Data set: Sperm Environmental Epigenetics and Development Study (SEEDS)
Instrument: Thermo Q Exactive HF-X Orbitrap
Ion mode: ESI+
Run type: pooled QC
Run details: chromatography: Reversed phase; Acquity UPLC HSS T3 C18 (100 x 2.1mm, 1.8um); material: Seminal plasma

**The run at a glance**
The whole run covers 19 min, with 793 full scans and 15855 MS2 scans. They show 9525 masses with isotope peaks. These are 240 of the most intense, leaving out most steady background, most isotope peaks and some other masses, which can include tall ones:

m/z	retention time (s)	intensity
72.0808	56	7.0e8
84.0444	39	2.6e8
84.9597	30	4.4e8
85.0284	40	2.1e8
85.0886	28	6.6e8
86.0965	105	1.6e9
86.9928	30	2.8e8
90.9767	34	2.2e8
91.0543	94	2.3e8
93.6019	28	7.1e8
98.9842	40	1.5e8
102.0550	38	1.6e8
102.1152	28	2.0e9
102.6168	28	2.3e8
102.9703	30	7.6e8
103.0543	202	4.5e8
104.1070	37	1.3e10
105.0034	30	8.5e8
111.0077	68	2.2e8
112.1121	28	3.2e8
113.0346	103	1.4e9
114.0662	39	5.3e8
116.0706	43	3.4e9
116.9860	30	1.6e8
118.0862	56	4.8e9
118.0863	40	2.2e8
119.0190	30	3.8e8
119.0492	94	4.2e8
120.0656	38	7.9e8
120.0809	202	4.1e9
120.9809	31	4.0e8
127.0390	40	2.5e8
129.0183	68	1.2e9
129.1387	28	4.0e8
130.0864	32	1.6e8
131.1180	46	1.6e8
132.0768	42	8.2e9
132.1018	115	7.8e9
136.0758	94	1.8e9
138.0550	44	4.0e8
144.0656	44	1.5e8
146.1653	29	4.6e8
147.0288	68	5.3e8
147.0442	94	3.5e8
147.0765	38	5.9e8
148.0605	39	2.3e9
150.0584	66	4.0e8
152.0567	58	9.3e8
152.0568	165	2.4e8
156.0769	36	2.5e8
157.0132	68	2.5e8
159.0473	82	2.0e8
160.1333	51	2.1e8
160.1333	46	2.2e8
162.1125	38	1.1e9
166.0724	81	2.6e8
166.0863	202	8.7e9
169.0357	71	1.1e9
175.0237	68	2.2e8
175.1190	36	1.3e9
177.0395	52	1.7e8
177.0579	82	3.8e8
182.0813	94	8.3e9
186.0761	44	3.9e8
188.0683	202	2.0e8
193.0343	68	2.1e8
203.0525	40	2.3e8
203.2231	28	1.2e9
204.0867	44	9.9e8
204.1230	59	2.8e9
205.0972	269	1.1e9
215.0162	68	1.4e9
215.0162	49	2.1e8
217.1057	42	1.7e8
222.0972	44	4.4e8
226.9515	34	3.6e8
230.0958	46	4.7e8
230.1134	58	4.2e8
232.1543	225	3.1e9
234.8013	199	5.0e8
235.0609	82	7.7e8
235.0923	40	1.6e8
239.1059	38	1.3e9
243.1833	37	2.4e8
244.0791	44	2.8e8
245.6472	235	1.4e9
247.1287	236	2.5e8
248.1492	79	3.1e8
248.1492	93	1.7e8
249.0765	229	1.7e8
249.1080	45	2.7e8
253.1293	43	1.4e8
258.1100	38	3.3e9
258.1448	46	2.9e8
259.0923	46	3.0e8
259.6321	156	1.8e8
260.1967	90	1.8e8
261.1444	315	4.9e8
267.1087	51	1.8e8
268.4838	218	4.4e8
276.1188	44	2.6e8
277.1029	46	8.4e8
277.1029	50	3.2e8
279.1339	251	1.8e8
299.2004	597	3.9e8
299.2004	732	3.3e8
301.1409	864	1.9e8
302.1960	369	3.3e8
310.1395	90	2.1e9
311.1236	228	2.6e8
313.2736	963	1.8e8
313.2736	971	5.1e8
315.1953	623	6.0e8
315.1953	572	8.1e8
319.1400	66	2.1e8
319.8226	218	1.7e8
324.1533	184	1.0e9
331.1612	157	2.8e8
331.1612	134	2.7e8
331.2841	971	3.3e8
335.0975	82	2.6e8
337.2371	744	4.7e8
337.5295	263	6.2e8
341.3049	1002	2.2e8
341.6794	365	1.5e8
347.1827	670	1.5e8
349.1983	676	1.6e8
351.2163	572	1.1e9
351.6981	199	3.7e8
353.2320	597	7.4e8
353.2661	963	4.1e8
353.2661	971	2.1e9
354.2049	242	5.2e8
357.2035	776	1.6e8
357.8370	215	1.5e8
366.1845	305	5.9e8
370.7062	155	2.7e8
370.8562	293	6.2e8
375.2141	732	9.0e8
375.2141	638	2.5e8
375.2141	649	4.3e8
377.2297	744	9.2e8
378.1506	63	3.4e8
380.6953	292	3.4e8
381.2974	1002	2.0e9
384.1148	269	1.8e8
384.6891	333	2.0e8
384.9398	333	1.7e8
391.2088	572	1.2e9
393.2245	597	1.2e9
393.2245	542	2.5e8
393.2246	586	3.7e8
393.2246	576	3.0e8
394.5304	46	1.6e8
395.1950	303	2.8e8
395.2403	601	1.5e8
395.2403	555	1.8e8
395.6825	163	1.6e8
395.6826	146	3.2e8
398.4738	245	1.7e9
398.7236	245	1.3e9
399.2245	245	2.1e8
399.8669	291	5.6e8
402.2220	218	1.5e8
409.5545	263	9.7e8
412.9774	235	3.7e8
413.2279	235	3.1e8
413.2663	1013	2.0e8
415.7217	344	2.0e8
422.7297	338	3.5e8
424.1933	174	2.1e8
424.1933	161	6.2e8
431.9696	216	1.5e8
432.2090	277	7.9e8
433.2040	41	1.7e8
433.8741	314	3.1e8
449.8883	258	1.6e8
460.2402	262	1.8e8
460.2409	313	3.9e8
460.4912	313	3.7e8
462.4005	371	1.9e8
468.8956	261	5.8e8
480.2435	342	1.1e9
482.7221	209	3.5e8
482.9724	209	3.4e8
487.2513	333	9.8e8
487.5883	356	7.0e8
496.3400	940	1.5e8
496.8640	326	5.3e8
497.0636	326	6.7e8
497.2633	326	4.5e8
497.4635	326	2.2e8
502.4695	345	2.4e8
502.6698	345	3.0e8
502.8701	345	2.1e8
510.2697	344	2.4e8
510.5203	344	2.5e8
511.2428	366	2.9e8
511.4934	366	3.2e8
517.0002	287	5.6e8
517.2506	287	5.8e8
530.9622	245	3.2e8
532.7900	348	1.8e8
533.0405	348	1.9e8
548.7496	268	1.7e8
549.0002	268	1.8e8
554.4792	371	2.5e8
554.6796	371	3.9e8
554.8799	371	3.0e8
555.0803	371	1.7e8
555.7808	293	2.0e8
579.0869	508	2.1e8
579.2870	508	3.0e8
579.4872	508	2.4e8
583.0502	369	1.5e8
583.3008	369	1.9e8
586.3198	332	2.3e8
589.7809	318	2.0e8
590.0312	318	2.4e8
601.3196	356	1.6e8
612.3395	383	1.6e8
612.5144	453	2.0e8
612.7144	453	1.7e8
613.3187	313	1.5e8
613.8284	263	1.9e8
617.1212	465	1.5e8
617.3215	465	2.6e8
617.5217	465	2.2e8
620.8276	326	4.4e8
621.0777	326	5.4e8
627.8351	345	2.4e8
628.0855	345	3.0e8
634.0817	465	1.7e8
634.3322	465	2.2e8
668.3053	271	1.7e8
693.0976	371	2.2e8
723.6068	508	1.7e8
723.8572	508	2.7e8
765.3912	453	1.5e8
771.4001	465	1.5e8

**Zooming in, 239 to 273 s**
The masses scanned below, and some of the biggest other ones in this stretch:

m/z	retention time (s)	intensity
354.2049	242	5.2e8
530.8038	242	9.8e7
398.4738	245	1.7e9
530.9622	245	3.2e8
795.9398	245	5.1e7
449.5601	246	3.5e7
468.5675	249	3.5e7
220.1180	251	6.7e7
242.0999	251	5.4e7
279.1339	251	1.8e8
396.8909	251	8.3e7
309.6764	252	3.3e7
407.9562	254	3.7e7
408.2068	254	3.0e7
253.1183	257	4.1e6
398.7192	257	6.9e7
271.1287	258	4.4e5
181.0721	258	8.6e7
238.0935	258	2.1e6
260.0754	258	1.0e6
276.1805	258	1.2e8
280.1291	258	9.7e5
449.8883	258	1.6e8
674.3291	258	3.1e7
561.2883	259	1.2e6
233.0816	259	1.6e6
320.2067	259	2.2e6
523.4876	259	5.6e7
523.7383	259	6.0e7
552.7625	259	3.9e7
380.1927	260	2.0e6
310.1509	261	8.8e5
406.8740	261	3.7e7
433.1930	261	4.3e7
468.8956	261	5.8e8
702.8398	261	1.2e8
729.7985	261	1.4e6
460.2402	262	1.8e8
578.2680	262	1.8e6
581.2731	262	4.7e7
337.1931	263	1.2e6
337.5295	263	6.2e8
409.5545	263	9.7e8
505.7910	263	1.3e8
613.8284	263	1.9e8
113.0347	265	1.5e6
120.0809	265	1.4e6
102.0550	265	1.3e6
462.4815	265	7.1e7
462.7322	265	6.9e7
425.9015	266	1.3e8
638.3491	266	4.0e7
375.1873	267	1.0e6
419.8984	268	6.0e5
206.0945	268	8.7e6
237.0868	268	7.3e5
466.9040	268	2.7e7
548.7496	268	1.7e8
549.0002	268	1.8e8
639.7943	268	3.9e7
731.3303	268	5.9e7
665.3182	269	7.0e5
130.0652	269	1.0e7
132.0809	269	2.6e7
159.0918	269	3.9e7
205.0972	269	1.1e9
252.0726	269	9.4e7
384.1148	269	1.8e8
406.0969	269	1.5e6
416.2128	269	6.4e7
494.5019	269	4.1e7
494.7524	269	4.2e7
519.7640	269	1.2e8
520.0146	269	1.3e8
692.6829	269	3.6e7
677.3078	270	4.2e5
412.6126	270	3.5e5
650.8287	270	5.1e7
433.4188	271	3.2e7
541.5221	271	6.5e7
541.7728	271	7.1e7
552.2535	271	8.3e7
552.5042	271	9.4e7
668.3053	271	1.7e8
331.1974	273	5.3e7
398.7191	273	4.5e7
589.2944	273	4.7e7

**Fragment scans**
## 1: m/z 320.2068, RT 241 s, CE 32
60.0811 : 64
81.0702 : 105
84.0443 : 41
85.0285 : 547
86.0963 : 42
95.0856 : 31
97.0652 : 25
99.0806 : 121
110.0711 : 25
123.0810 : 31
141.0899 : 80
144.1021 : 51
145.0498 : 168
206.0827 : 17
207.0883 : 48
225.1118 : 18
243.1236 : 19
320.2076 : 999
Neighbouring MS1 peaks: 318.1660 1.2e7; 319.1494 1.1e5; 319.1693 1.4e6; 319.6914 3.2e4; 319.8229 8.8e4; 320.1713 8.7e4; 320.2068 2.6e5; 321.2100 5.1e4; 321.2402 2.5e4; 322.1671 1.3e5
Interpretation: Fragments are those of a acylcarnitine. Mass fits CAR 8:0;O2, C15H29NO6, as [M+H]+. Only the carbons, unsaturation and extra oxygens of the chain are known.

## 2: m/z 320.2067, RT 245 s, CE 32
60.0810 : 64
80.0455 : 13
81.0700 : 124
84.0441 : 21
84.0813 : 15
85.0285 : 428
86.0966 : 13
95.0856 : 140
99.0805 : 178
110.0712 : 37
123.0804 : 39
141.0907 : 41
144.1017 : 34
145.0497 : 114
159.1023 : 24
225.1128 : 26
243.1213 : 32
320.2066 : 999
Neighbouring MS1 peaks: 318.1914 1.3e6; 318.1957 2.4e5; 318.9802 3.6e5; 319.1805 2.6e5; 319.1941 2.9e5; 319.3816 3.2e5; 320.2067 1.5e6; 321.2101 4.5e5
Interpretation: [M+H]+ of CAR 8:0;O2, C15H29NO6 (rule-based lipid annotation). Only the carbons, unsaturation and extra oxygens of the chain are known.

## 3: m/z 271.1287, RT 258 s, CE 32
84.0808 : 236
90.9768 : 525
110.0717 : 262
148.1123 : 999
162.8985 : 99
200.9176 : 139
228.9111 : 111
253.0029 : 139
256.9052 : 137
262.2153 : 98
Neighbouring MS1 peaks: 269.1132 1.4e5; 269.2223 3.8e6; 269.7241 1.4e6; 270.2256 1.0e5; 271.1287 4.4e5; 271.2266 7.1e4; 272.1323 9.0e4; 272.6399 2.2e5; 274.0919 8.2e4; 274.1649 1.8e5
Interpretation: Tentative composition C12H19N2O5+. This ion alone may not settle the call.

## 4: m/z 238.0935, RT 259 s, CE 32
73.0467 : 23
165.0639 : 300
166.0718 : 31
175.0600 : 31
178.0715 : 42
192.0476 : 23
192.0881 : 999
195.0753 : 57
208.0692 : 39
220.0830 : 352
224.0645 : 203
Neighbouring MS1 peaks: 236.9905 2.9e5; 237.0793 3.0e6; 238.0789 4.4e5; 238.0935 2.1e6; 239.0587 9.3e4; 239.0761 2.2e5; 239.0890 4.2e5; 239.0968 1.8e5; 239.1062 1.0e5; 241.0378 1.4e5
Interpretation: Neutral losses: H2O to 220.0830, CH2O2 to 192.0881. [M+H]+ of C9H11N5O3, probably Sepiapterin, CC(O)C(=O)C1=Nc2c([nH]c(N)nc2=O)NC1. (p = 0.74). Likely class: Pteridines and derivatives.
Chance of each structure for C9H11N5O3 [M+H]+:
Sepiapterin, CC(O)C(=O)C1=Nc2c([nH]c(N)nc2=O)NC1 (0.74)
not listed (0.26)

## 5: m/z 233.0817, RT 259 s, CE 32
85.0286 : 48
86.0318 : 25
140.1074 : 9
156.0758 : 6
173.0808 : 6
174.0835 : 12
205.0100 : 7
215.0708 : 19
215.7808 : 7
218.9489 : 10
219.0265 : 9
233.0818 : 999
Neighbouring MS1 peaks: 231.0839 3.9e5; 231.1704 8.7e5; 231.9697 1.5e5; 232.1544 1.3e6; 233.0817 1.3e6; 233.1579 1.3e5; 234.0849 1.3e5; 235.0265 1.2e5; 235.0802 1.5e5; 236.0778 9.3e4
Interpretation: Neutral losses: H2O to 215.0708. Tentative composition C8H16NaO6+. What was isolated is the M+2 isotope of that ion.

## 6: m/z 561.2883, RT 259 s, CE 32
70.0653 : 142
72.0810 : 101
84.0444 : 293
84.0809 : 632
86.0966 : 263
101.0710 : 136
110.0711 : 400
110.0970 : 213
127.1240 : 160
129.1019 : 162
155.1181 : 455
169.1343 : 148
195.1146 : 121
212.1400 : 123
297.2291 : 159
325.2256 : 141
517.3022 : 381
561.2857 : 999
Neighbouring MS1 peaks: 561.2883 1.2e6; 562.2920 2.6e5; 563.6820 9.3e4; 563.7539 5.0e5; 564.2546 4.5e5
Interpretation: Low-mass fragments fit 155.1181 C8H15N2O+, 110.0711 C5H8N3+, 86.0966 C5H12N+, 84.0809 C5H10N+, 84.0444 C4H6NO+.

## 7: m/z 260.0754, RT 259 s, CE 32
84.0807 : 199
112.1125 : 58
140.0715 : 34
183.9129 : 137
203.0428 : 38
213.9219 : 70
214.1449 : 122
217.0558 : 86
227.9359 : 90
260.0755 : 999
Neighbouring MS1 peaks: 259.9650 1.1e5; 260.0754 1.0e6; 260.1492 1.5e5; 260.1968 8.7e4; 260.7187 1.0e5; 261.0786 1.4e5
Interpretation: Comes out with scan 4, and together they fit one molecule, C9H11N5O3, as [M+H]+ there and [M+Na]+ here. That would make the ion C9H11N5NaO3+.

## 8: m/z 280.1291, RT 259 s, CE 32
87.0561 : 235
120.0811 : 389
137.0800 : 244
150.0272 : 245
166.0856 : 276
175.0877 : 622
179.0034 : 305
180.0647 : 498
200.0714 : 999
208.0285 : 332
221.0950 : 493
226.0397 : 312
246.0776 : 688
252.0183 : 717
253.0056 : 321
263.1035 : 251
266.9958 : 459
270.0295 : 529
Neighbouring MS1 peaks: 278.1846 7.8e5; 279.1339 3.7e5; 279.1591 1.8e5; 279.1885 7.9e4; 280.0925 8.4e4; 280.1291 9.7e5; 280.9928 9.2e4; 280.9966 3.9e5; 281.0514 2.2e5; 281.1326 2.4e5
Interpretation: Neutral losses: NH3 to 263.1035. Composition C13H18N3O4+; not identified further. A better scan would help confirm this. Some main peaks are unassigned, so the spectrum may be mixed.

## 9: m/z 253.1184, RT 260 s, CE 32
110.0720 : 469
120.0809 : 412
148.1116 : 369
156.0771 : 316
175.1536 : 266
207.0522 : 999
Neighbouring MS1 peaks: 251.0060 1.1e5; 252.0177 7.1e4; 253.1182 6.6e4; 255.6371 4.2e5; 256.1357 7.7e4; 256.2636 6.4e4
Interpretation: Tentatively Ser-phe, NC(CO)C(=O)NC(Cc1ccccc1)C(=O)O or a related isomer (C12H16N2O4, [M+H]+). (p = 0.55) Likely class: Carboxylic acids and derivatives. A better scan would help confirm this.

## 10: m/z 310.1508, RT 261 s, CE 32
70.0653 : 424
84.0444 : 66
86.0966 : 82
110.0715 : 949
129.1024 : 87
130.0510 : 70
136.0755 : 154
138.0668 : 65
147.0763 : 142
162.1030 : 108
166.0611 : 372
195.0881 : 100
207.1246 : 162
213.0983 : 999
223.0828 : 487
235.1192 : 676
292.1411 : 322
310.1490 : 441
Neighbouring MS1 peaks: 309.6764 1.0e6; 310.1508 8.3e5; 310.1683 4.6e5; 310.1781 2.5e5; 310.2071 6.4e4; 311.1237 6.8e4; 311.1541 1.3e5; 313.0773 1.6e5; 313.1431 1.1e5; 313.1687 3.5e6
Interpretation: Neutral losses: H2O to 292.1411, C2H5NO2 to 235.1192. Tentatively O=C(O)CNC(=O)C(Cc1cnc[nH]1)NC(=O)C1CCCN1 or a related isomer (C13H19N5O4, [M+H]+). (p = 0.66) Likely class: Polypeptides. The spectrum may be mixed.

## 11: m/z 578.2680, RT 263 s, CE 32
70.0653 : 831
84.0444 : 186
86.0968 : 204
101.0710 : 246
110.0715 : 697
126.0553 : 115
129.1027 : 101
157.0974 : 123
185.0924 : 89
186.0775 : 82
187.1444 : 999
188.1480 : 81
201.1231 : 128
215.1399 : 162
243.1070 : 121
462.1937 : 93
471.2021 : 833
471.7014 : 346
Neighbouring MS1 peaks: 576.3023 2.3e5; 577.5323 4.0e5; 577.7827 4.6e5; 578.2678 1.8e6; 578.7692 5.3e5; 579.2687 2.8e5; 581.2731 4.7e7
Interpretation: Low-mass fragments fit 110.0715 C5H8N3+, 101.0710 C4H9N2O+, 86.0968 C5H12N+, 84.0444 C4H6NO+, 70.0653 C4H8N+.

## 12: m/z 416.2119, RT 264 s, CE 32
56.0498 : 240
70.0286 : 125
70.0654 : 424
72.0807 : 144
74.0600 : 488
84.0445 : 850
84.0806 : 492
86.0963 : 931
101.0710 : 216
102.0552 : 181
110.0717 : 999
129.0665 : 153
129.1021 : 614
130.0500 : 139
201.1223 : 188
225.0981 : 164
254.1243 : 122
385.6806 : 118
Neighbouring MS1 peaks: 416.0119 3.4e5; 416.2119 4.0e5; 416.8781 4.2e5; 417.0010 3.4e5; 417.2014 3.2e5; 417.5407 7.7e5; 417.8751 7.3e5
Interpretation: Low-mass fragments fit 129.1021 C6H13N2O+, 110.0717 C5H8N3+, 86.0963 C5H12N+, 84.0806 C5H10N+, 84.0445 C4H6NO+. The spectrum may be mixed.

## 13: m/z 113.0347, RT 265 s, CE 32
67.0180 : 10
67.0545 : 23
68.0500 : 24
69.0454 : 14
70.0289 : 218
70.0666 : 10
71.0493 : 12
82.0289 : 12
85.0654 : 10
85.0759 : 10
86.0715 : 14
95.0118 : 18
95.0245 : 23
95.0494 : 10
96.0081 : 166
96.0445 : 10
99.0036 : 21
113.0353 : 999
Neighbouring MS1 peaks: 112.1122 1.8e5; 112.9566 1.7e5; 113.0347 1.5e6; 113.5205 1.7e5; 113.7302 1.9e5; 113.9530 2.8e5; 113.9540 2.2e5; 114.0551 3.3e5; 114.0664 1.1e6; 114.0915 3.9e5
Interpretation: Neutral losses: NH3 to 96.0081, H2O to 95.0245, HNCO to 70.0289. [M+H]+ of C4H4N2O2; best candidate, uncertain: Uracil, O=c1cc[nH]c(=O)[nH]1. A better scan would help confirm this. (p = 0.62).
Chance of each structure for C4H4N2O2 [M+H]+:
Uracil, O=c1cc[nH]c(=O)[nH]1 (0.62)
not listed (0.38)

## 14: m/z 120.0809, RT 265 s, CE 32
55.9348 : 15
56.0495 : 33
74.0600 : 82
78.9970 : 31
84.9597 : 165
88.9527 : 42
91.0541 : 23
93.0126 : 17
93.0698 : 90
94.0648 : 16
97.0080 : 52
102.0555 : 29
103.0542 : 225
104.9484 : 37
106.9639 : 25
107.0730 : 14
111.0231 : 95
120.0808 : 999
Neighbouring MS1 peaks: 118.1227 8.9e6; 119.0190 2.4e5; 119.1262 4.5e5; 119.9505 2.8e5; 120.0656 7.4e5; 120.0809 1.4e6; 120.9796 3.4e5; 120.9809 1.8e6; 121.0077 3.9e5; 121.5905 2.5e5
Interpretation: Neutral losses: NH3 to 103.0542, HCN to 93.0698. Composition C8H10N+; not identified further.

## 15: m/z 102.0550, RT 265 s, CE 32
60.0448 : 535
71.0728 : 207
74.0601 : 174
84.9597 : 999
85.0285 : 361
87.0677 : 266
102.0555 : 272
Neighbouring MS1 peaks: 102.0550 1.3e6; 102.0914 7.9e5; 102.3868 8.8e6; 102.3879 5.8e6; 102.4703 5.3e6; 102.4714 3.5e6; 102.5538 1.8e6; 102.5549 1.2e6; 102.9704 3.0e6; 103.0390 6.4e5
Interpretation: Neutral losses: NH3 to 85.0285, C2H2O to 60.0448. Composition C4H8NO2+; not identified further. May be an in-source fragment. The spectrum may be mixed.

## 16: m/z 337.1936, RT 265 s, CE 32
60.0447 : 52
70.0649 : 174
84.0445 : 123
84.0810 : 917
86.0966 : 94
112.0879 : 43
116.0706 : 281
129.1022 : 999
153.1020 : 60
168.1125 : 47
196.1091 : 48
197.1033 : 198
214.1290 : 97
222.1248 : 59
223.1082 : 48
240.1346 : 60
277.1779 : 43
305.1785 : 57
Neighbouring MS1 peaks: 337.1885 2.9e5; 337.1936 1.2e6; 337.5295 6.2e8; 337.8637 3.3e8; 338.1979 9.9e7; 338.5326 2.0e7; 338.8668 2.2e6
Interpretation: Low-mass fragments fit 129.1022 C6H13N2O+, 116.0706 C5H10NO2+, 84.0810 C5H10N+, 84.0445 C4H6NO+, 70.0649 C4H8N+. The spectrum may be mixed.

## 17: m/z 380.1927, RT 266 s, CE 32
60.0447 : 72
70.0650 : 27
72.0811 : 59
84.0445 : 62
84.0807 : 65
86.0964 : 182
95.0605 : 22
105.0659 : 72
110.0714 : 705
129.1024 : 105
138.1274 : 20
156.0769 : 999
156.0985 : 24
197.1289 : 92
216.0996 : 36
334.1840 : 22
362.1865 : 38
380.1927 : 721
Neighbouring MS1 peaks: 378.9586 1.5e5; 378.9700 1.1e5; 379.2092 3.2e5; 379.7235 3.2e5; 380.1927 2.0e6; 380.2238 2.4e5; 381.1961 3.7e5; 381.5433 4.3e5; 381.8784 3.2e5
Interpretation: Tentative composition C17H26N5O5+. (p = 0.84)

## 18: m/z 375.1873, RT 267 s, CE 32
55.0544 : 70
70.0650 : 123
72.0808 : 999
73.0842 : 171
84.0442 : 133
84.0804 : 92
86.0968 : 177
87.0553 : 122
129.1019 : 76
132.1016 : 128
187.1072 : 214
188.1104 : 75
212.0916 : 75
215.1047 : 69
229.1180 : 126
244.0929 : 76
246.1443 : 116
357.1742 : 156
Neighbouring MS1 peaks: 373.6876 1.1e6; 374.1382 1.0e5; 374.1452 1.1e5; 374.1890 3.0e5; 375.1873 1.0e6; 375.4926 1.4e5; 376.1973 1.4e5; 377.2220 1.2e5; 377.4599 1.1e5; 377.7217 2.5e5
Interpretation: Neutral losses: C5H7NO3 to 246.1443. Tentatively Glu-Asn-Leu, CC(C)CC(NC(=O)C(CC(N)=O)NC(=O)C(N)CCC(=O)O)C(=O)O or a related isomer (C15H26N4O7, [M+H]+). A better scan would help confirm this. (p = 0.50).
Chance of each structure for C15H26N4O7 [M+H]+:
Glu-Asn-Leu, CC(C)CC(NC(=O)C(CC(N)=O)NC(=O)C(N)CCC(=O)O)C(=O)O (0.08)
Glu-Asn-Ile, CCC(C)C(NC(=O)C(CC(N)=O)NC(=O)C(N)CCC(=O)O)C(=O)O (0.05)
not listed (0.87)

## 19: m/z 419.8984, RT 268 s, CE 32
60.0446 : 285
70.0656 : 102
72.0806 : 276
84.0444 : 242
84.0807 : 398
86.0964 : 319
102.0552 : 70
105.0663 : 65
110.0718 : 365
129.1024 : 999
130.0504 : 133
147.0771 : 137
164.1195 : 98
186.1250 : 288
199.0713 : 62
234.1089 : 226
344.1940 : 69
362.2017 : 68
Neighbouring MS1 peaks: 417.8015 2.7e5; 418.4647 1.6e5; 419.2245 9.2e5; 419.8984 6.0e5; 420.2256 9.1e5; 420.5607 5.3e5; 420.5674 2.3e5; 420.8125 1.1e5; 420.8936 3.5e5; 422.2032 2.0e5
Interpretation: Low-mass fragments fit 129.1024 C6H13N2O+, 86.0964 C5H12N+, 84.0807 C5H10N+, 72.0806 C4H10N+, 60.0446 C2H6NO+. The spectrum may be mixed.

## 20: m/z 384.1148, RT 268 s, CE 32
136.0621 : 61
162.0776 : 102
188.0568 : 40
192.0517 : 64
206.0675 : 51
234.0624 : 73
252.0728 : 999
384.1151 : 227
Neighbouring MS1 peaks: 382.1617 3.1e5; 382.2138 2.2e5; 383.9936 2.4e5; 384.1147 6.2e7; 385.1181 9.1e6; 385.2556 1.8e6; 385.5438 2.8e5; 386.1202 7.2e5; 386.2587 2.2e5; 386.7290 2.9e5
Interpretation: [M+H]+ of S-N6-succinyladenosine (C14H17N5O8); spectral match. O=C(O)CC(Nc1ncnc2c1ncn2C1OC(CO)C(O)C1O)C(=O)O Stereochemistry is not determined. Compound class: Nucleosides, nucleotides, and analogues > Purine nucleosides.

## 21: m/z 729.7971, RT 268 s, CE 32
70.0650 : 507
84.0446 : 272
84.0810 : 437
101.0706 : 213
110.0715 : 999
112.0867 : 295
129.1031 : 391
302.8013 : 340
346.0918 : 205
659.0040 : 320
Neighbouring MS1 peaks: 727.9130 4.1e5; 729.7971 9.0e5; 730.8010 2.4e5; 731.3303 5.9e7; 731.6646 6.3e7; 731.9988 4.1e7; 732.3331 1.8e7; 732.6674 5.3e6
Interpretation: Low-mass fragments fit 112.0867 C5H10N3+, 110.0715 C5H8N3+, 84.0810 C5H10N+, 84.0446 C4H6NO+, 70.0650 C4H8N+.

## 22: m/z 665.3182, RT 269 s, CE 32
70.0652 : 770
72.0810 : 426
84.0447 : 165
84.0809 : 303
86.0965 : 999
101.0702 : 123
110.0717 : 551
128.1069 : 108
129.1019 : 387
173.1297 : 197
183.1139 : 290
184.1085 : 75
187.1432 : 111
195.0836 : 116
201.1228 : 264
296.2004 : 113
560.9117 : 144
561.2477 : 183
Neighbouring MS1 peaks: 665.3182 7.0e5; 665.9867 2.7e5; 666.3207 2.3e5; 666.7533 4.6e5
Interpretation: Low-mass fragments fit 129.1019 C6H13N2O+, 110.0717 C5H8N3+, 86.0965 C5H12N+, 72.0810 C4H10N+, 70.0652 C4H8N+.

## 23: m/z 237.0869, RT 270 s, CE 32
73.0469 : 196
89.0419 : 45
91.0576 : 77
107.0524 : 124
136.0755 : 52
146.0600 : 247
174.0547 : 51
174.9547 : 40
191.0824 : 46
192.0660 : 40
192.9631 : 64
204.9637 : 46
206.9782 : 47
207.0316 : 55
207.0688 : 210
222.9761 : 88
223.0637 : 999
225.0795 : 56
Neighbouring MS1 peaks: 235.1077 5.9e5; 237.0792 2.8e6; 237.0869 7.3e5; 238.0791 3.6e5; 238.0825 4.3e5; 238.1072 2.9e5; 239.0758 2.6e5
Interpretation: Reads as siloxane background ion. (p = 0.95) The spectrum may be mixed.

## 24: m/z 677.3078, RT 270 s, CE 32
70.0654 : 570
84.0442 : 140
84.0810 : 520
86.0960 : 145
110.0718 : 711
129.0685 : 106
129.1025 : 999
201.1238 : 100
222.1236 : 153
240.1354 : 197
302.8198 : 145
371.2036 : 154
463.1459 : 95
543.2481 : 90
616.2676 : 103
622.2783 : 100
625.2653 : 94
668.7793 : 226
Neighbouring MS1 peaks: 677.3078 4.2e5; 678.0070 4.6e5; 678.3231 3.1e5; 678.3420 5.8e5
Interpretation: Low-mass fragments fit 129.1025 C6H13N2O+, 110.0718 C5H8N3+, 86.0960 C5H12N+, 84.0810 C5H10N+, 70.0654 C4H8N+. The spectrum may be mixed.

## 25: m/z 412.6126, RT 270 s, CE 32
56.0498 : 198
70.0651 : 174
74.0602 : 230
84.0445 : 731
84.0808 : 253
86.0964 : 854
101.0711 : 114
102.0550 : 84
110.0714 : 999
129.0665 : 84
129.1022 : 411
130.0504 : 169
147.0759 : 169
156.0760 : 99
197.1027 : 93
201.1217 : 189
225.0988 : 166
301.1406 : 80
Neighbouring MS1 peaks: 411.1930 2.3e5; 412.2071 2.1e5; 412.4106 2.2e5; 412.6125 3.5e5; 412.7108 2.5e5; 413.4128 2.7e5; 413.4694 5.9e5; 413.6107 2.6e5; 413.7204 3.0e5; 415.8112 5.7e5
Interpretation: Low-mass fragments fit 129.1022 C6H13N2O+, 110.0714 C5H8N3+, 86.0964 C5H12N+, 84.0808 C5H10N+, 84.0445 C4H6NO+. The spectrum may be mixed.

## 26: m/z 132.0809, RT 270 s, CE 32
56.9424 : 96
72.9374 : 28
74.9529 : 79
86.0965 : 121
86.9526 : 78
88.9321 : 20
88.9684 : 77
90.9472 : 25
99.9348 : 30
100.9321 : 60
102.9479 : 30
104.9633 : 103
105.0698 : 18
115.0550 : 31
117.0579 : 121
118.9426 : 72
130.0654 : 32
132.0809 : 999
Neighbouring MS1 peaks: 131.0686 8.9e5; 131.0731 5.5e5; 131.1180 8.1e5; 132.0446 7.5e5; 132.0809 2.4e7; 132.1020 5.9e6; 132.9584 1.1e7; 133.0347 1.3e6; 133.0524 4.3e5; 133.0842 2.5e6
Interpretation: Neutral losses: NH3 to 115.0550, HCN to 105.0698. Composition C9H10N+; not identified further. A better scan would help confirm this.

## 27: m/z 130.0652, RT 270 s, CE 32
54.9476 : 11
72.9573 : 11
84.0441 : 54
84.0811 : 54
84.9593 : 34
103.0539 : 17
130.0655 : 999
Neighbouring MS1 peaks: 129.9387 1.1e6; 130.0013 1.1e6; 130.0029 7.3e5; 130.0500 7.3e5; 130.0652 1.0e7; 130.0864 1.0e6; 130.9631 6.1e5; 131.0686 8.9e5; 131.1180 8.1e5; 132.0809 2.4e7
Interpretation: Neutral losses: HCN to 103.0539. Composition C9H8N+; not identified further. May be an in-source fragment.

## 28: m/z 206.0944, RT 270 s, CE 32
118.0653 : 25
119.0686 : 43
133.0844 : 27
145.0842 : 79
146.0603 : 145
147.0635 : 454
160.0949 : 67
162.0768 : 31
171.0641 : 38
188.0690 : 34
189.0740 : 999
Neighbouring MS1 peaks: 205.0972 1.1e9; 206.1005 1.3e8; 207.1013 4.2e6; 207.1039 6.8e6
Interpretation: Tentative composition C7H14N3O4+. What was isolated is the M+2 isotope of that ion. (p = 0.73) The spectrum may be mixed.

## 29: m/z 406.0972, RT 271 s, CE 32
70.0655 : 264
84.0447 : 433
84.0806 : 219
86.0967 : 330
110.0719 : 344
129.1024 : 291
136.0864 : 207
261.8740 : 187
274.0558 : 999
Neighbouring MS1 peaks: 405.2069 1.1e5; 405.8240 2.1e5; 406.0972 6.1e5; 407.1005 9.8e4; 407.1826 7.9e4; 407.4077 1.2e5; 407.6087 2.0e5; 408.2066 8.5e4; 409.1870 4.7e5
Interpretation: Comes out with scan 20, and together they fit one molecule, C14H17N5O8, as [M+H]+ there and [M+Na]+ here. Neutral losses: C5H8O4 to 274.0558. [M+Na]+ of C14H17N5O8, probably S-N6-succinyladenosine, O=C(O)CC(Nc1ncnc2c1ncn2C1OC(CO)C(O)C1O)C(=O)O. (p = 0.81). Likely class: Purine nucleosides. A better scan would help confirm this.
Chance of each structure for C14H17N5O8 [M+Na]+:
S-N6-succinyladenosine, O=C(O)CC(Nc1ncnc2c1ncn2C1OC(CO)C(O)C1O)C(=O)O (0.81)
not listed (0.19)

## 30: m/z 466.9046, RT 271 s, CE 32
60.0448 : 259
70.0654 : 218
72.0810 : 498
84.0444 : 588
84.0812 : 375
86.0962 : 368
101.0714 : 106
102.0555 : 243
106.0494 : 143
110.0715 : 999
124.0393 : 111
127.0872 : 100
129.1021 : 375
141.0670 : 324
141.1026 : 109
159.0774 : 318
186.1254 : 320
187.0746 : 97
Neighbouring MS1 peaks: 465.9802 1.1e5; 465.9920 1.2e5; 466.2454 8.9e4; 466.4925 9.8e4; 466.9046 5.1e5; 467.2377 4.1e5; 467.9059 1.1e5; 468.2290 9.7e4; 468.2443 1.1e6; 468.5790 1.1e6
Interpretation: Low-mass fragments fit 129.1021 C6H13N2O+, 110.0715 C5H8N3+, 84.0812 C5H10N+, 84.0444 C4H6NO+, 72.0810 C4H10N+. The spectrum may be mixed.

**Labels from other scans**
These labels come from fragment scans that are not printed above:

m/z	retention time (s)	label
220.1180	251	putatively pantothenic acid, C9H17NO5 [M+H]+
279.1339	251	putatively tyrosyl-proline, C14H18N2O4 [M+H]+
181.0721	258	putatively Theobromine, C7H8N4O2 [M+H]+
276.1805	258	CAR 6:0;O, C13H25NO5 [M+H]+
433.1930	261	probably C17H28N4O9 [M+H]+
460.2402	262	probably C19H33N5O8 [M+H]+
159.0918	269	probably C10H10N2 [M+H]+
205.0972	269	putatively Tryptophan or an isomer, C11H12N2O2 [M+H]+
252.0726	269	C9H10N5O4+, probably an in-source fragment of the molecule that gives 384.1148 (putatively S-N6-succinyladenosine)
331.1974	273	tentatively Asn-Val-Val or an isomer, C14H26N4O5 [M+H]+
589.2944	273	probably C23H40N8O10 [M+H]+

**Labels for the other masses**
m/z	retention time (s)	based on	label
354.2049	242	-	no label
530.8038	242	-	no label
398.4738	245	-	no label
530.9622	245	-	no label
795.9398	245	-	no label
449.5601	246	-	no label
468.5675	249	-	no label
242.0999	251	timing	probably [M+Na]+ of the molecule that gives 220.1180 (putatively pantothenic acid)
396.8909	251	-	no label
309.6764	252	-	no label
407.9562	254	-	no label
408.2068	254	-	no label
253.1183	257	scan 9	tentatively Ser-phe or an isomer, C12H16N2O4 [M+H]+
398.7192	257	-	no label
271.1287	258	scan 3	tentatively C12H19N2O5+
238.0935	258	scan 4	likely Sepiapterin, C9H11N5O3 [M+H]+
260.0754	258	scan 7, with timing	probably [M+Na]+ of the molecule that gives 238.0935 (likely Sepiapterin)
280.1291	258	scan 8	probably C13H18N3O4+ (the spectrum may be mixed)
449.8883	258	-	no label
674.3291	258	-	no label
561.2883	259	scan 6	no label
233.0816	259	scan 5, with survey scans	probably an isotope peak of 231.0840
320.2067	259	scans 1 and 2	CAR 8:0;O2, C15H29NO6 [M+H]+
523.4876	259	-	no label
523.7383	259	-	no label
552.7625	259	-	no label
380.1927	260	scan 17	tentatively C17H26N5O5+
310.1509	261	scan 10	tentatively O=C(O)CNC(=O)C(Cc1cnc[nH]1)NC(=O)C1CCCN1 or an isomer, C13H19N5O4 [M+H]+ (the spectrum may be mixed)
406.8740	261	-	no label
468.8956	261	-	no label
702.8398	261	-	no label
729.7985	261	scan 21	no label
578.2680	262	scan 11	no label
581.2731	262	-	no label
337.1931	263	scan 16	no label
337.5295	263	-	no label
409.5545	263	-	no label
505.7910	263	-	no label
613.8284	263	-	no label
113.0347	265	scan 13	tentatively Uracil, C4H4N2O2 [M+H]+
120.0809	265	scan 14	probably C8H10N+
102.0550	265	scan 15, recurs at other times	probably C4H8NO2+ (the spectrum may be mixed) (perhaps background, or a peak's tail)
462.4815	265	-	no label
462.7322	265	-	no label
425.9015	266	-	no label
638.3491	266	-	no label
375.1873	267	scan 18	tentatively Glu-Asn-Leu or an isomer, C15H26N4O7 [M+H]+
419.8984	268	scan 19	no label
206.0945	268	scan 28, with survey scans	probably an isotope peak of 205.0972
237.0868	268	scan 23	probably a siloxane background ion
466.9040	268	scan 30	no label
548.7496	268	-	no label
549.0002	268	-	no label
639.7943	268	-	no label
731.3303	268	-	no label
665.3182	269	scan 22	no label
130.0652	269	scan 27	probably C9H8N+
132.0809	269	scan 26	probably C9H10N+
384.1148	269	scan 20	putatively S-N6-succinyladenosine, C14H17N5O8 [M+H]+
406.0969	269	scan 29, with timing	probably [M+Na]+ of the molecule that gives 384.1148 (putatively S-N6-succinyladenosine)
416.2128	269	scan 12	no label
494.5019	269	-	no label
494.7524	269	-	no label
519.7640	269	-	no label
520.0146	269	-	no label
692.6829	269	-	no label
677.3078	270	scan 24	no label
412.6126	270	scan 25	no label
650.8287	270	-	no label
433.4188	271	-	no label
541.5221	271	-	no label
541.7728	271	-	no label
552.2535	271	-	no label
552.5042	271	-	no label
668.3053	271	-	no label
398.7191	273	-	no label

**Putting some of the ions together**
- At 251 s, 2 masses probably come from one molecule, putatively pantothenic acid (C9H17NO5): 220.1180 [M+H]+ and 242.0999 [M+Na]+.
- At 258 s, 2 masses probably come from one molecule, likely Sepiapterin (C9H11N5O3): 238.0935 [M+H]+ and 260.0754 [M+Na]+.
- At 269 s, 3 masses probably come from one molecule, putatively S-N6-succinyladenosine (C14H17N5O8): 384.1148 [M+H]+, 406.0969 [M+Na]+ and 252.0726 fragment.